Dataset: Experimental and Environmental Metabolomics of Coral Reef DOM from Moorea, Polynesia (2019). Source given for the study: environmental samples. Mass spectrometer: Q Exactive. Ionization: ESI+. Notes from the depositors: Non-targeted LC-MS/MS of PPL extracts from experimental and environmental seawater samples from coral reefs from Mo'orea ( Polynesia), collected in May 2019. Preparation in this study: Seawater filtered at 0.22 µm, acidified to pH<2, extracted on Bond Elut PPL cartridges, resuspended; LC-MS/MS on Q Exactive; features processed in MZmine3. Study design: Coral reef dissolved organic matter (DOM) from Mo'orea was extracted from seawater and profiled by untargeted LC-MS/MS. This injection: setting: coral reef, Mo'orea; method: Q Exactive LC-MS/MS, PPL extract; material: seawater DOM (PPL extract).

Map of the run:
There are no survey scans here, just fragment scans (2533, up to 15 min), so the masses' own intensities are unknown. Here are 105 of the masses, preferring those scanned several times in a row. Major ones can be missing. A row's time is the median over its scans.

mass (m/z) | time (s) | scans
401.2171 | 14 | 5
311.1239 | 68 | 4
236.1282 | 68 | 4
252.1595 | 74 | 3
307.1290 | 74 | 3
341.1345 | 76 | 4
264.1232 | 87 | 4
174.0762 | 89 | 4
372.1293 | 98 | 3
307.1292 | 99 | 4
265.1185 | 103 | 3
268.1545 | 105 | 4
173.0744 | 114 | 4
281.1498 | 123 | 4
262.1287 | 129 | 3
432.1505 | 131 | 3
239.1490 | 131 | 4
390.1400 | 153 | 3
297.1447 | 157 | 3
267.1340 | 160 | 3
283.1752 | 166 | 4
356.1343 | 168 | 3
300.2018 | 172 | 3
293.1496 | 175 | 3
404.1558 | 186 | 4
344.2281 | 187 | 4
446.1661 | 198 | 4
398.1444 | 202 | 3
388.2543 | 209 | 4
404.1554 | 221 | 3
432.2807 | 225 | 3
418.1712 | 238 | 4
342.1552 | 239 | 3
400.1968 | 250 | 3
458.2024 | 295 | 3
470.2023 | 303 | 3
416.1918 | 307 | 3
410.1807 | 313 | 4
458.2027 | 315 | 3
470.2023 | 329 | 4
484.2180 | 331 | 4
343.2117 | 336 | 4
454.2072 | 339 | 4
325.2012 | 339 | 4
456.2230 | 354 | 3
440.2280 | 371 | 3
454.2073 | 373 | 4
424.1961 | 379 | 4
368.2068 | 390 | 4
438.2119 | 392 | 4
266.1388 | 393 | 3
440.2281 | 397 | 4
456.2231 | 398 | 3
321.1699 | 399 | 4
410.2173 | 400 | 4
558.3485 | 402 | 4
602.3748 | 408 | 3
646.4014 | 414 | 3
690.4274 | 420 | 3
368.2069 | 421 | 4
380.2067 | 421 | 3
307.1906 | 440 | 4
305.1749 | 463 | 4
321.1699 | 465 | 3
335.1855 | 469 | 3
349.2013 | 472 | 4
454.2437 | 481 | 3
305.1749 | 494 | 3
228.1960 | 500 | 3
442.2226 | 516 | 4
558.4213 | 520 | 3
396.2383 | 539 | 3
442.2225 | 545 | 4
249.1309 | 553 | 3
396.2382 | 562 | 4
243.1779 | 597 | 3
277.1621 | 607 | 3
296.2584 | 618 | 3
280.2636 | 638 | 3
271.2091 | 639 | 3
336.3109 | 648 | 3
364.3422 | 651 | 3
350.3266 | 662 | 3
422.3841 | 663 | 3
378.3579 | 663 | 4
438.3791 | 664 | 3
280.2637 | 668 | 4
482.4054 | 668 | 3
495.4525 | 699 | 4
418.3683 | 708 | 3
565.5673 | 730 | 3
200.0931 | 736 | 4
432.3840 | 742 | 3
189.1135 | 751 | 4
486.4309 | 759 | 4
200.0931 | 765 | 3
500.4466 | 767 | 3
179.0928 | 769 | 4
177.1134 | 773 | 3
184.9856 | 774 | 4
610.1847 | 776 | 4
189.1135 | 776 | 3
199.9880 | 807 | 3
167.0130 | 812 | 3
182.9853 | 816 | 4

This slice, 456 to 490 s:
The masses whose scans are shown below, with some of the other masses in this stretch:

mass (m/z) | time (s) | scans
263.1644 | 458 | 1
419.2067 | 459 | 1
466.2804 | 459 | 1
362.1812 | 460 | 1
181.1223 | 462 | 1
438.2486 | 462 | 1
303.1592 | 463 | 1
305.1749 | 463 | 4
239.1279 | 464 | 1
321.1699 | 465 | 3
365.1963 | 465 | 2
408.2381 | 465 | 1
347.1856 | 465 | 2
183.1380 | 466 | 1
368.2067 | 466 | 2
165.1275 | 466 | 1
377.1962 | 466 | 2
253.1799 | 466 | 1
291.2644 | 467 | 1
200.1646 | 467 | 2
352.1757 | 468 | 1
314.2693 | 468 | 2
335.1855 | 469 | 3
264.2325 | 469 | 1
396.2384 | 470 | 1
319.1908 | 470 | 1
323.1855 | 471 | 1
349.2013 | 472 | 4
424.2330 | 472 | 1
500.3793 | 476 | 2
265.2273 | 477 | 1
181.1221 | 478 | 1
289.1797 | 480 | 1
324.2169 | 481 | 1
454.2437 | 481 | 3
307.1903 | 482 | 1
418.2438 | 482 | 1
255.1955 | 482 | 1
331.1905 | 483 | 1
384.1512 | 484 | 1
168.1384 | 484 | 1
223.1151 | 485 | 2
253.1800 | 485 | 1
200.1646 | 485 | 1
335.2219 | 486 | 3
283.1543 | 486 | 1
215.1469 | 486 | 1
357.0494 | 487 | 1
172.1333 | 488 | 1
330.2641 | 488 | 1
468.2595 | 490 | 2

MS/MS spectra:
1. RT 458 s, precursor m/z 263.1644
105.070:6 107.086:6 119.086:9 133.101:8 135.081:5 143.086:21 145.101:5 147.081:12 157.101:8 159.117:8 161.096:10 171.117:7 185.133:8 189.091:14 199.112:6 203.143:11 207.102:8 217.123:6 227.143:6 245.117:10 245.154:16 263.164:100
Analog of parthenolide (C=C1C(=O)OC2C1CCC(C)=CCCC1(C)OC21); mass difference +14.0157, +CH2. Ion C16H23O3+, neutral C16H22O3. The formula is firmer than the structure.
Assigned peaks: 263.164 C16H23O3+ (precursor); 245.154 C16H21O2+ (loss of H2O); 227.143 C16H19O+ (loss of 2 H2O); 217.123 C14H17O2+ (loss of C2H6O); 203.143 C14H19O+ (loss of C2H4O2); 189.091 C12H13O2+ (loss of C4H10O); 185.133 C14H17+ (loss of C2H6O3); 171.117 C13H15+ (loss of C3H8O3); 161.096 C11H13O+; 159.117 C12H15+; 157.101 C12H13+; 147.081 C10H11O+; 145.101 C11H13+; 143.086 C11H11+; 135.081 C9H11O+; 133.101 C10H13+; 119.086 C9H11+; 107.086 C8H11+; 105.070 C8H9+

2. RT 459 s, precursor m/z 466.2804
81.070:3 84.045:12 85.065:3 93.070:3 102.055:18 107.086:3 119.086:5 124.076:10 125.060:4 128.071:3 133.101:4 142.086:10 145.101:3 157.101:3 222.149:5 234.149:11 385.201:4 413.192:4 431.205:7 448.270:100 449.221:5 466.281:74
Composition C25H40NO7+; not identified further.
Assigned peaks: 466.281 C25H40NO7+ (precursor); 448.270 C25H38NO6+ (loss of H2O); 385.201 C23H29O5+; 234.149 C14H20NO2+; 222.149 C13H20NO2+; 142.086 C7H12NO2+; 133.101 C10H13+; 125.060 C7H9O2+; 124.076 C7H10NO+; 119.086 C9H11+; 102.055 C4H8NO2+; 84.045 C4H6NO+

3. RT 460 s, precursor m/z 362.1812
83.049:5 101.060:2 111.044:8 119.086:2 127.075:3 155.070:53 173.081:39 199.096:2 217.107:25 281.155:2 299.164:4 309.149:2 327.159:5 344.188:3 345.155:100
Ion C16H28NO8+, likely [M+NH4]+ of C16H24O8; structure open. Class: Carboxylic acids and derivatives.
Assigned peaks: 345.155 C16H25O8+ (loss of NH3); 217.107 C10H17O5+; 173.081 C8H13O4+; 155.070 C8H11O3+; 111.044 C6H7O2+; 83.049 C5H7O+
Possible structures for C16H24O8 [M+NH4]+ (probability): 1,4,11,14-tetraoxacycloicosane-5,10,15,20-tetrone, O=C1CCCCC(=O)OCCOC(=O)CCCCC(=O)OCCO1, p=0.43; 1,6,11,16-tetraoxacycloicosane-2,5,12,15-tetrone, O=C1CCC(=O)OCCCCOC(=O)CCC(=O)OCCCCO1, p=0.03; other, p=0.54

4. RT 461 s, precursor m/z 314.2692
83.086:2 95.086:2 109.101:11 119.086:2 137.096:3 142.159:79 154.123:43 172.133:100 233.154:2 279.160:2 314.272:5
Composition C18H36NO3+; not identified further.
Assigned peaks: 314.272 C18H36NO3+ (precursor); 172.133 C9H18NO2+; 154.123 C9H16NO+; 142.159 C9H20N+; 109.101 C8H13+

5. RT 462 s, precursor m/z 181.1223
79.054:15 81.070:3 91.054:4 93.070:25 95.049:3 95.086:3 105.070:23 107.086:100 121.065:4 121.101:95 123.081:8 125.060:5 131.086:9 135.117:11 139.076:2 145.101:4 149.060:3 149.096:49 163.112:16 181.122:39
Composition C11H17O2+; not identified further.
Assigned peaks: 181.122 C11H17O2+ (precursor); 163.112 C11H15O+ (loss of H2O); 149.096 C10H13O+ (loss of CH4O); 145.101 C11H13+ (loss of 2 H2O); 135.117 C10H15+ (loss of CH2O2); 131.086 C10H11+; 125.060 C7H9O2+ (loss of C4H8); 123.081 C8H11O+ (loss of C3H6O); 121.101 C9H13+ (loss of C2H4O2); 121.065 C8H9O+ (loss of C3H8O); 107.086 C8H11+ (loss of C3H6O2); 105.070 C8H9+ (loss of C3H8O2); 93.070 C7H9+ (loss of C4H8O2); 91.054 C7H7+ (loss of C4H10O2); 79.054 C6H7+

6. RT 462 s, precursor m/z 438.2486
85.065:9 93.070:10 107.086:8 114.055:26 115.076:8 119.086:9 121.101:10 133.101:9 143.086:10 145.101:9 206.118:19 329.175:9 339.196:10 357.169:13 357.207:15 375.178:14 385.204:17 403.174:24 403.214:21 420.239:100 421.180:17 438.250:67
Composition C23H36NO7+; not identified further.
Assigned peaks: 438.250 C23H36NO7+ (precursor); 420.239 C23H34NO6+ (loss of H2O); 357.207 C22H29O4+; 357.169 C21H25O5+; 339.196 C22H27O3+; 329.175 C20H25O4+; 206.118 C12H16NO2+; 145.101 C11H13+; 143.086 C11H11+; 133.101 C10H13+; 121.101 C9H13+; 119.086 C9H11+; 115.076 C6H11O2+; 107.086 C8H11+; 93.070 C7H9+; 85.065 C5H9O+

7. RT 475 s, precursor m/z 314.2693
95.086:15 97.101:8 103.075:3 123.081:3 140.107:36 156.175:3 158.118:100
Composition C18H36NO3+; not identified further.
Assigned peaks: 158.118 C8H16NO2+; 140.107 C8H14NO+; 97.101 C7H13+; 95.086 C7H11+

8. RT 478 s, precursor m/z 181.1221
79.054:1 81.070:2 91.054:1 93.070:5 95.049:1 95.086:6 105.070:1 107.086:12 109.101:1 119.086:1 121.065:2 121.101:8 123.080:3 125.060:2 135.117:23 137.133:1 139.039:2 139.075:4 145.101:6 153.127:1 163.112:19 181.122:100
Neutral formula C11H16O2 ([M+H]+); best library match Dihydroactinidiolide, SMILES CC1(C)CCCC2(C)OC(=O)C=C12.
Assigned peaks: 181.122 C11H17O2+ (precursor); 163.112 C11H15O+ (loss of H2O); 153.127 C10H17O+ (loss of CO); 145.101 C11H13+ (loss of 2 H2O); 139.075 C8H11O2+ (loss of C3H6); 137.133 C10H17+ (loss of CO2); 135.117 C10H15+ (loss of CH2O2); 125.060 C7H9O2+ (loss of C4H8); 123.080 C8H11O+ (loss of C3H6O); 121.101 C9H13+ (loss of C2H4O2); 121.065 C8H9O+ (loss of C3H8O); 119.086 C9H11+ (loss of C2H6O2); 109.101 C8H13+ (loss of C3H4O2); 107.086 C8H11+ (loss of C3H6O2); 105.070 C8H9+ (loss of C3H8O2); 95.086 C7H11+ (loss of C4H6O2); 93.070 C7H9+ (loss of C4H8O2); 91.054 C7H7+ (loss of C4H10O2); 81.070 C6H9+; 79.054 C6H7+

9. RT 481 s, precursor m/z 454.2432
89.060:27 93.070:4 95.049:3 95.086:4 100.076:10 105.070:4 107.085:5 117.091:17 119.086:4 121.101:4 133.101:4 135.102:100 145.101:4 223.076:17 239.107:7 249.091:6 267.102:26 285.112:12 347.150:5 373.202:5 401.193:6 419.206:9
Ion formula probably C23H36NO8+.
Assigned peaks: 419.206 C23H31O7+ (loss of H2O + NH3); 373.202 C22H29O5+; 249.091 C17H13O2+; 239.107 C16H15O2+; 223.076 C15H11O2+; 135.102 C6H15O3+; 133.101 C10H13+; 117.091 C6H13O2+; 107.085 C8H11+; 95.086 C7H11+; 89.060 C4H9O2+

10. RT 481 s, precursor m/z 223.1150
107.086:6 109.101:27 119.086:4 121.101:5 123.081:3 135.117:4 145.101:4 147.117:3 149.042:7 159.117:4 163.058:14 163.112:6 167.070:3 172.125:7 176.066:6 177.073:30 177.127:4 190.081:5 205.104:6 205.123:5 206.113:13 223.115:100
Ion C13H19OS+, likely [M+H]+ of C13H18OS; structure open.
Assigned peaks: 223.115 C13H19OS+ (precursor); 206.113 C13H18S+•; 205.104 C13H17S+ (loss of H2O); 190.081 C12H14S+•; 177.127 C12H17O+ (loss of CH2S); 177.073 C11H13S+ (loss of C2H6O); 176.066 C11H12S+•; 172.125 C13H16+•; 163.112 C11H15O+ (loss of C2H4S); 163.058 C10H11S+ (loss of C3H8O); 159.117 C12H15+ (loss of CH4OS); 149.042 C9H9S+ (loss of C4H10O); 147.117 C11H15+ (loss of C2H4OS); 145.101 C11H13+ (loss of C2H6OS); 135.117 C10H15+ (loss of C3H4OS); 123.081 C8H11O+; 121.101 C9H13+; 119.086 C9H11+; 109.101 C8H13+; 107.086 C8H11+

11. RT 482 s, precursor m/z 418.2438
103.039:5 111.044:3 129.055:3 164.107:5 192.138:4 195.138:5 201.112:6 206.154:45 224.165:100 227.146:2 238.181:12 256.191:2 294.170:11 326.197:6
Ion formula probably C20H36NO8+.
Assigned peaks: 326.197 C17H28NO5+ (loss of C3H8O3); 238.181 C14H24NO2+; 224.165 C13H22NO2+; 206.154 C13H20NO+; 201.112 C10H17O4+; 195.138 C12H19O2+; 192.138 C12H18NO+; 164.107 C10H14NO+; 103.039 C4H7O3+

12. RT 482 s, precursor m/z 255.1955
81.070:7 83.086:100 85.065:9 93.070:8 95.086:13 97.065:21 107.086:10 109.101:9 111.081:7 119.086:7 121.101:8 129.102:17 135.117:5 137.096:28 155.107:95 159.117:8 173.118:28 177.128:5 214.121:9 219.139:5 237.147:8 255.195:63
Tentative formulas, best first: C15H27O3+, score 0.83. If C15H27O3+: assigned ions: 177.128 C12H17O+, 173.118 C9H17O3+, 159.117 C12H15+, 155.107 C9H15O2+, 137.096 C9H13O+, 135.117 C10H15+, 121.101 C9H13+, 119.086 C9H11+, 111.081 C7H11O+, 109.101 C8H13+, 107.086 C8H11+, 97.065 C6H9O+, 95.086 C7H11+, 93.070 C7H9+, 85.065 C5H9O+, 83.086 C6H11+, 81.070 C6H9+. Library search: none.

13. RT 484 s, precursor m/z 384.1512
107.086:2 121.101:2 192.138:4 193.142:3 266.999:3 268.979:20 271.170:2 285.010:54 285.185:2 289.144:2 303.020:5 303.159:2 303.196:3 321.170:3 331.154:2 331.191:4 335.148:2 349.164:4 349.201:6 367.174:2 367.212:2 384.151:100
Reads as siloxane background ion.

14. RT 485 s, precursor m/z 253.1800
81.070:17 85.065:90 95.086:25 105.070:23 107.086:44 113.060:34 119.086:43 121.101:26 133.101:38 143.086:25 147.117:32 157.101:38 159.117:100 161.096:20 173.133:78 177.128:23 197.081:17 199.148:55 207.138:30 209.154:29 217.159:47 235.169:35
Composition C15H25O3+; not identified further.
Assigned peaks: 235.169 C15H23O2+ (loss of H2O); 217.159 C15H21O+ (loss of 2 H2O); 209.154 C13H21O2+ (loss of C2H4O); 207.138 C13H19O2+ (loss of C2H6O); 199.148 C15H19+ (loss of 3 H2O); 177.128 C12H17O+ (loss of C3H8O2); 173.133 C13H17+; 159.117 C12H15+; 157.101 C12H13+; 147.117 C11H15+; 133.101 C10H13+; 121.101 C9H13+; 119.086 C9H11+; 113.060 C6H9O2+; 107.086 C8H11+; 105.070 C8H9+; 95.086 C7H11+; 85.065 C5H9O+; 81.070 C6H9+

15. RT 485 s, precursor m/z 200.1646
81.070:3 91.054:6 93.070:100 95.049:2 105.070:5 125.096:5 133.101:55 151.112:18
Composition C11H22NO2+; not identified further.
Assigned peaks: 151.112 C10H15O+; 133.101 C10H13+; 125.096 C8H13O+ (loss of C3H9NO); 105.070 C8H9+; 93.070 C7H9+; 91.054 C7H7+

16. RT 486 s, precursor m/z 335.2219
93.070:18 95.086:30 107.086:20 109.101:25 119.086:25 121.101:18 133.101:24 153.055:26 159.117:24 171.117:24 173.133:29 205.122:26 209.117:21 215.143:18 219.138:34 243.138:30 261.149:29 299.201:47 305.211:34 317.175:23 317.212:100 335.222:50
Composition C20H31O4+; not identified further.
Assigned peaks: 335.222 C20H31O4+ (precursor); 317.212 C20H29O3+ (loss of H2O); 305.211 C19H29O3+ (loss of CH2O); 299.201 C20H27O2+ (loss of 2 H2O); 261.149 C16H21O3+ (loss of C4H10O); 219.138 C14H19O2+; 215.143 C15H19O+; 209.117 C12H17O3+; 205.122 C13H17O2+; 173.133 C13H17+; 171.117 C13H15+; 159.117 C12H15+; 153.055 C8H9O3+; 133.101 C10H13+; 121.101 C9H13+; 119.086 C9H11+; 109.101 C8H13+; 107.086 C8H11+; 95.086 C7H11+; 93.070 C7H9+

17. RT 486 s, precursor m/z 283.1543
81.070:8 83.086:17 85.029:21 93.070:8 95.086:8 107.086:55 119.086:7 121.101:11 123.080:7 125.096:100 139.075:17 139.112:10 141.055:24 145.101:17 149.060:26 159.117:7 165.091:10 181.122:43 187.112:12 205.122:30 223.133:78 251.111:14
Ion C15H23O5+, likely [M+H]+ of C15H22O5; structure open.
Assigned peaks: 223.133 C13H19O3+ (loss of C2H4O2); 205.122 C13H17O2+ (loss of C2H6O3); 187.112 C13H15O+; 181.122 C11H17O2+; 165.091 C10H13O2+; 159.117 C12H15+; 149.060 C9H9O2+; 145.101 C11H13+; 141.055 C7H9O3+; 139.112 C9H15O+; 139.075 C8H11O2+; 125.096 C8H13O+; 123.080 C8H11O+; 121.101 C9H13+; 119.086 C9H11+; 107.086 C8H11+; 95.086 C7H11+; 93.070 C7H9+; 85.029 C4H5O2+; 83.086 C6H11+; 81.070 C6H9+

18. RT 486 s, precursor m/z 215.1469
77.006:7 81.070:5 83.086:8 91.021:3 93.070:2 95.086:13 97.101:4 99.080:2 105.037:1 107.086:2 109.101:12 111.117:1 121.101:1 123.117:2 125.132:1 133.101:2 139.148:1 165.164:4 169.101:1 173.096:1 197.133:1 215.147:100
Ion C12H23OS+, likely [M+H]+ of C12H22OS; structure open.
Assigned peaks: 215.147 C12H23OS+ (precursor); 165.164 C12H21+ (loss of H2OS); 139.148 C10H19+ (loss of C2H4OS); 133.101 C10H13+; 125.132 C9H17+ (loss of C3H6OS); 123.117 C9H15+ (loss of C3H8OS); 121.101 C9H13+; 111.117 C8H15+; 109.101 C8H13+; 107.086 C8H11+; 105.037 C4H9OS+; 99.080 C6H11O+; 97.101 C7H13+; 95.086 C7H11+; 93.070 C7H9+; 91.021 C3H7OS+; 83.086 C6H11+; 81.070 C6H9+; 77.006 C2H5OS+

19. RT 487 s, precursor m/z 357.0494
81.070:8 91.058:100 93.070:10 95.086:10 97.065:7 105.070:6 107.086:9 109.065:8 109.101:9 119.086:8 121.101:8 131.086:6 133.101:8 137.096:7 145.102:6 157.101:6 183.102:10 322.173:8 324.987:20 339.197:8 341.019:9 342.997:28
Low-mass fragments fit 145.102 C11H13+, 137.096 C9H13O+, 133.101 C10H13+, 131.086 C10H11+, 121.101 C9H13+, 119.086 C9H11+, 109.101 C8H13+, 109.065 C7H9O+, 107.086 C8H11+, 105.070 C8H9+, 97.065 C6H9O+, 95.086 C7H11+, 93.070 C7H9+, 81.070 C6H9+. Tentative formulas, best first: C15H18ClN2O2S2+, score 0.14. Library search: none.

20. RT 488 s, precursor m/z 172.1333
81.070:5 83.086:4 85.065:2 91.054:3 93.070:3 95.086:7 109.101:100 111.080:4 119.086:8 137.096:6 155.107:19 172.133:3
Ion C9H18NO2+, likely [M+NH4]+ of C9H14O2; structure open.
Assigned peaks: 172.133 C9H18NO2+ (precursor); 155.107 C9H15O2+ (loss of NH3); 137.096 C9H13O+ (loss of H2O + NH3); 119.086 C9H11+ (loss of 2 H2O + NH3); 109.101 C8H13+ (loss of CH5NO2); 95.086 C7H11+ (loss of C2H7NO2); 81.070 C6H9+ (loss of C3H9NO2)

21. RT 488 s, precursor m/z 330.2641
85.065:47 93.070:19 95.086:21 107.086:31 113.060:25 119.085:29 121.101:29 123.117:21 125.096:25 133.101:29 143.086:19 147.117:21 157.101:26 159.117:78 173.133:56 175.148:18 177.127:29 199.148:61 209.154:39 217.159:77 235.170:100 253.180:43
Ion C18H36NO4+, likely [M+NH4]+ of C18H32O4; structure open.
Assigned peaks: 253.180 C15H25O3+; 235.170 C15H23O2+; 217.159 C15H21O+; 199.148 C15H19+; 177.127 C12H17O+; 175.148 C13H19+; 173.133 C13H17+; 159.117 C12H15+; 157.101 C12H13+; 147.117 C11H15+; 143.086 C11H11+; 133.101 C10H13+; 125.096 C8H13O+; 123.117 C9H15+; 121.101 C9H13+; 119.085 C9H11+; 113.060 C6H9O2+; 107.086 C8H11+; 95.086 C7H11+; 93.070 C7H9+; 85.065 C5H9O+

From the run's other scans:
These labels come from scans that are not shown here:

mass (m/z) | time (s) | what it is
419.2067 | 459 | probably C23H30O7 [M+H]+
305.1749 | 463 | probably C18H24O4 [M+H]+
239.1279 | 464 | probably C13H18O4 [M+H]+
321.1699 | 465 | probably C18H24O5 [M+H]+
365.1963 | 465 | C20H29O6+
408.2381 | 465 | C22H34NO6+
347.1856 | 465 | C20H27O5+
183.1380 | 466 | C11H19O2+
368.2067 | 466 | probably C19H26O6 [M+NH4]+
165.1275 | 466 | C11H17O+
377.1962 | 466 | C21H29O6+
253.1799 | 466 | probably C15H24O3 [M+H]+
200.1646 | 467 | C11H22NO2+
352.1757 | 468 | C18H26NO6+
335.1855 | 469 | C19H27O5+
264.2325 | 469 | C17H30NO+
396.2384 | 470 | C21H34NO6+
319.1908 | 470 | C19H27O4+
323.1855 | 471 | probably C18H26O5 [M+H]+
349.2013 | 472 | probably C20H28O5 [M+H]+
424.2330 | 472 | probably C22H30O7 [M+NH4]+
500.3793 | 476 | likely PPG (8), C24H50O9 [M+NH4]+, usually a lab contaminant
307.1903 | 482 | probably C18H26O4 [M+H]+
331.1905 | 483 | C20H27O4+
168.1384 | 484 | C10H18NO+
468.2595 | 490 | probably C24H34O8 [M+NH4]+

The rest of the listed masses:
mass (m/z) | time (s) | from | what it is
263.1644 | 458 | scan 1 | C16H23O3+
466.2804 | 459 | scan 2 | C25H40NO7+
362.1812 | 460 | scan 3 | probably C16H24O8 [M+NH4]+
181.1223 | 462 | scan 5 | C11H17O2+
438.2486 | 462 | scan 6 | C23H36NO7+
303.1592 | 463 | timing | probably [M+H-H2O]+ of the molecule that gives 321.1699 (C18H24O5)
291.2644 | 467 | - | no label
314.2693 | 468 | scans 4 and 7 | C18H36NO3+
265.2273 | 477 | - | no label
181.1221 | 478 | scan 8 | putatively Dihydroactinidiolide, C11H16O2 [M+H]+
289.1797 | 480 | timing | probably [M+H-H2O]+ of the molecule that gives 307.1903 (C18H26O4)
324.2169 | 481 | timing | probably [M+NH4]+ of the molecule that gives 307.1903 (C18H26O4)
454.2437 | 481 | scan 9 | tentatively C23H36NO8+
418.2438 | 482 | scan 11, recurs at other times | tentatively C20H36NO8+ (perhaps background, or a peak's tail)
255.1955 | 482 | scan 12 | no label
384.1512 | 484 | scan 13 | probably a siloxane background ion
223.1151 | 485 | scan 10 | probably C13H18OS [M+H]+
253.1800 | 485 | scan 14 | C15H25O3+
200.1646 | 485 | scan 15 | C11H22NO2+
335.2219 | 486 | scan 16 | C20H31O4+
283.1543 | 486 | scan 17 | probably C15H22O5 [M+H]+
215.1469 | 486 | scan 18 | probably C12H22OS [M+H]+
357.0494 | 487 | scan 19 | no label
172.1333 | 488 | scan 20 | probably C9H14O2 [M+NH4]+
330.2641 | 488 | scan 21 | probably C18H32O4 [M+NH4]+

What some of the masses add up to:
- At 465 s, 2 masses probably come from one molecule, C18H24O5: 321.1699 [M+H]+ and 303.1592 [M+H-H2O]+.
- At 482 s, 3 masses probably come from one molecule, C18H26O4: 307.1903 [M+H]+, 324.2169 [M+NH4]+ and 289.1797 [M+H-H2O]+.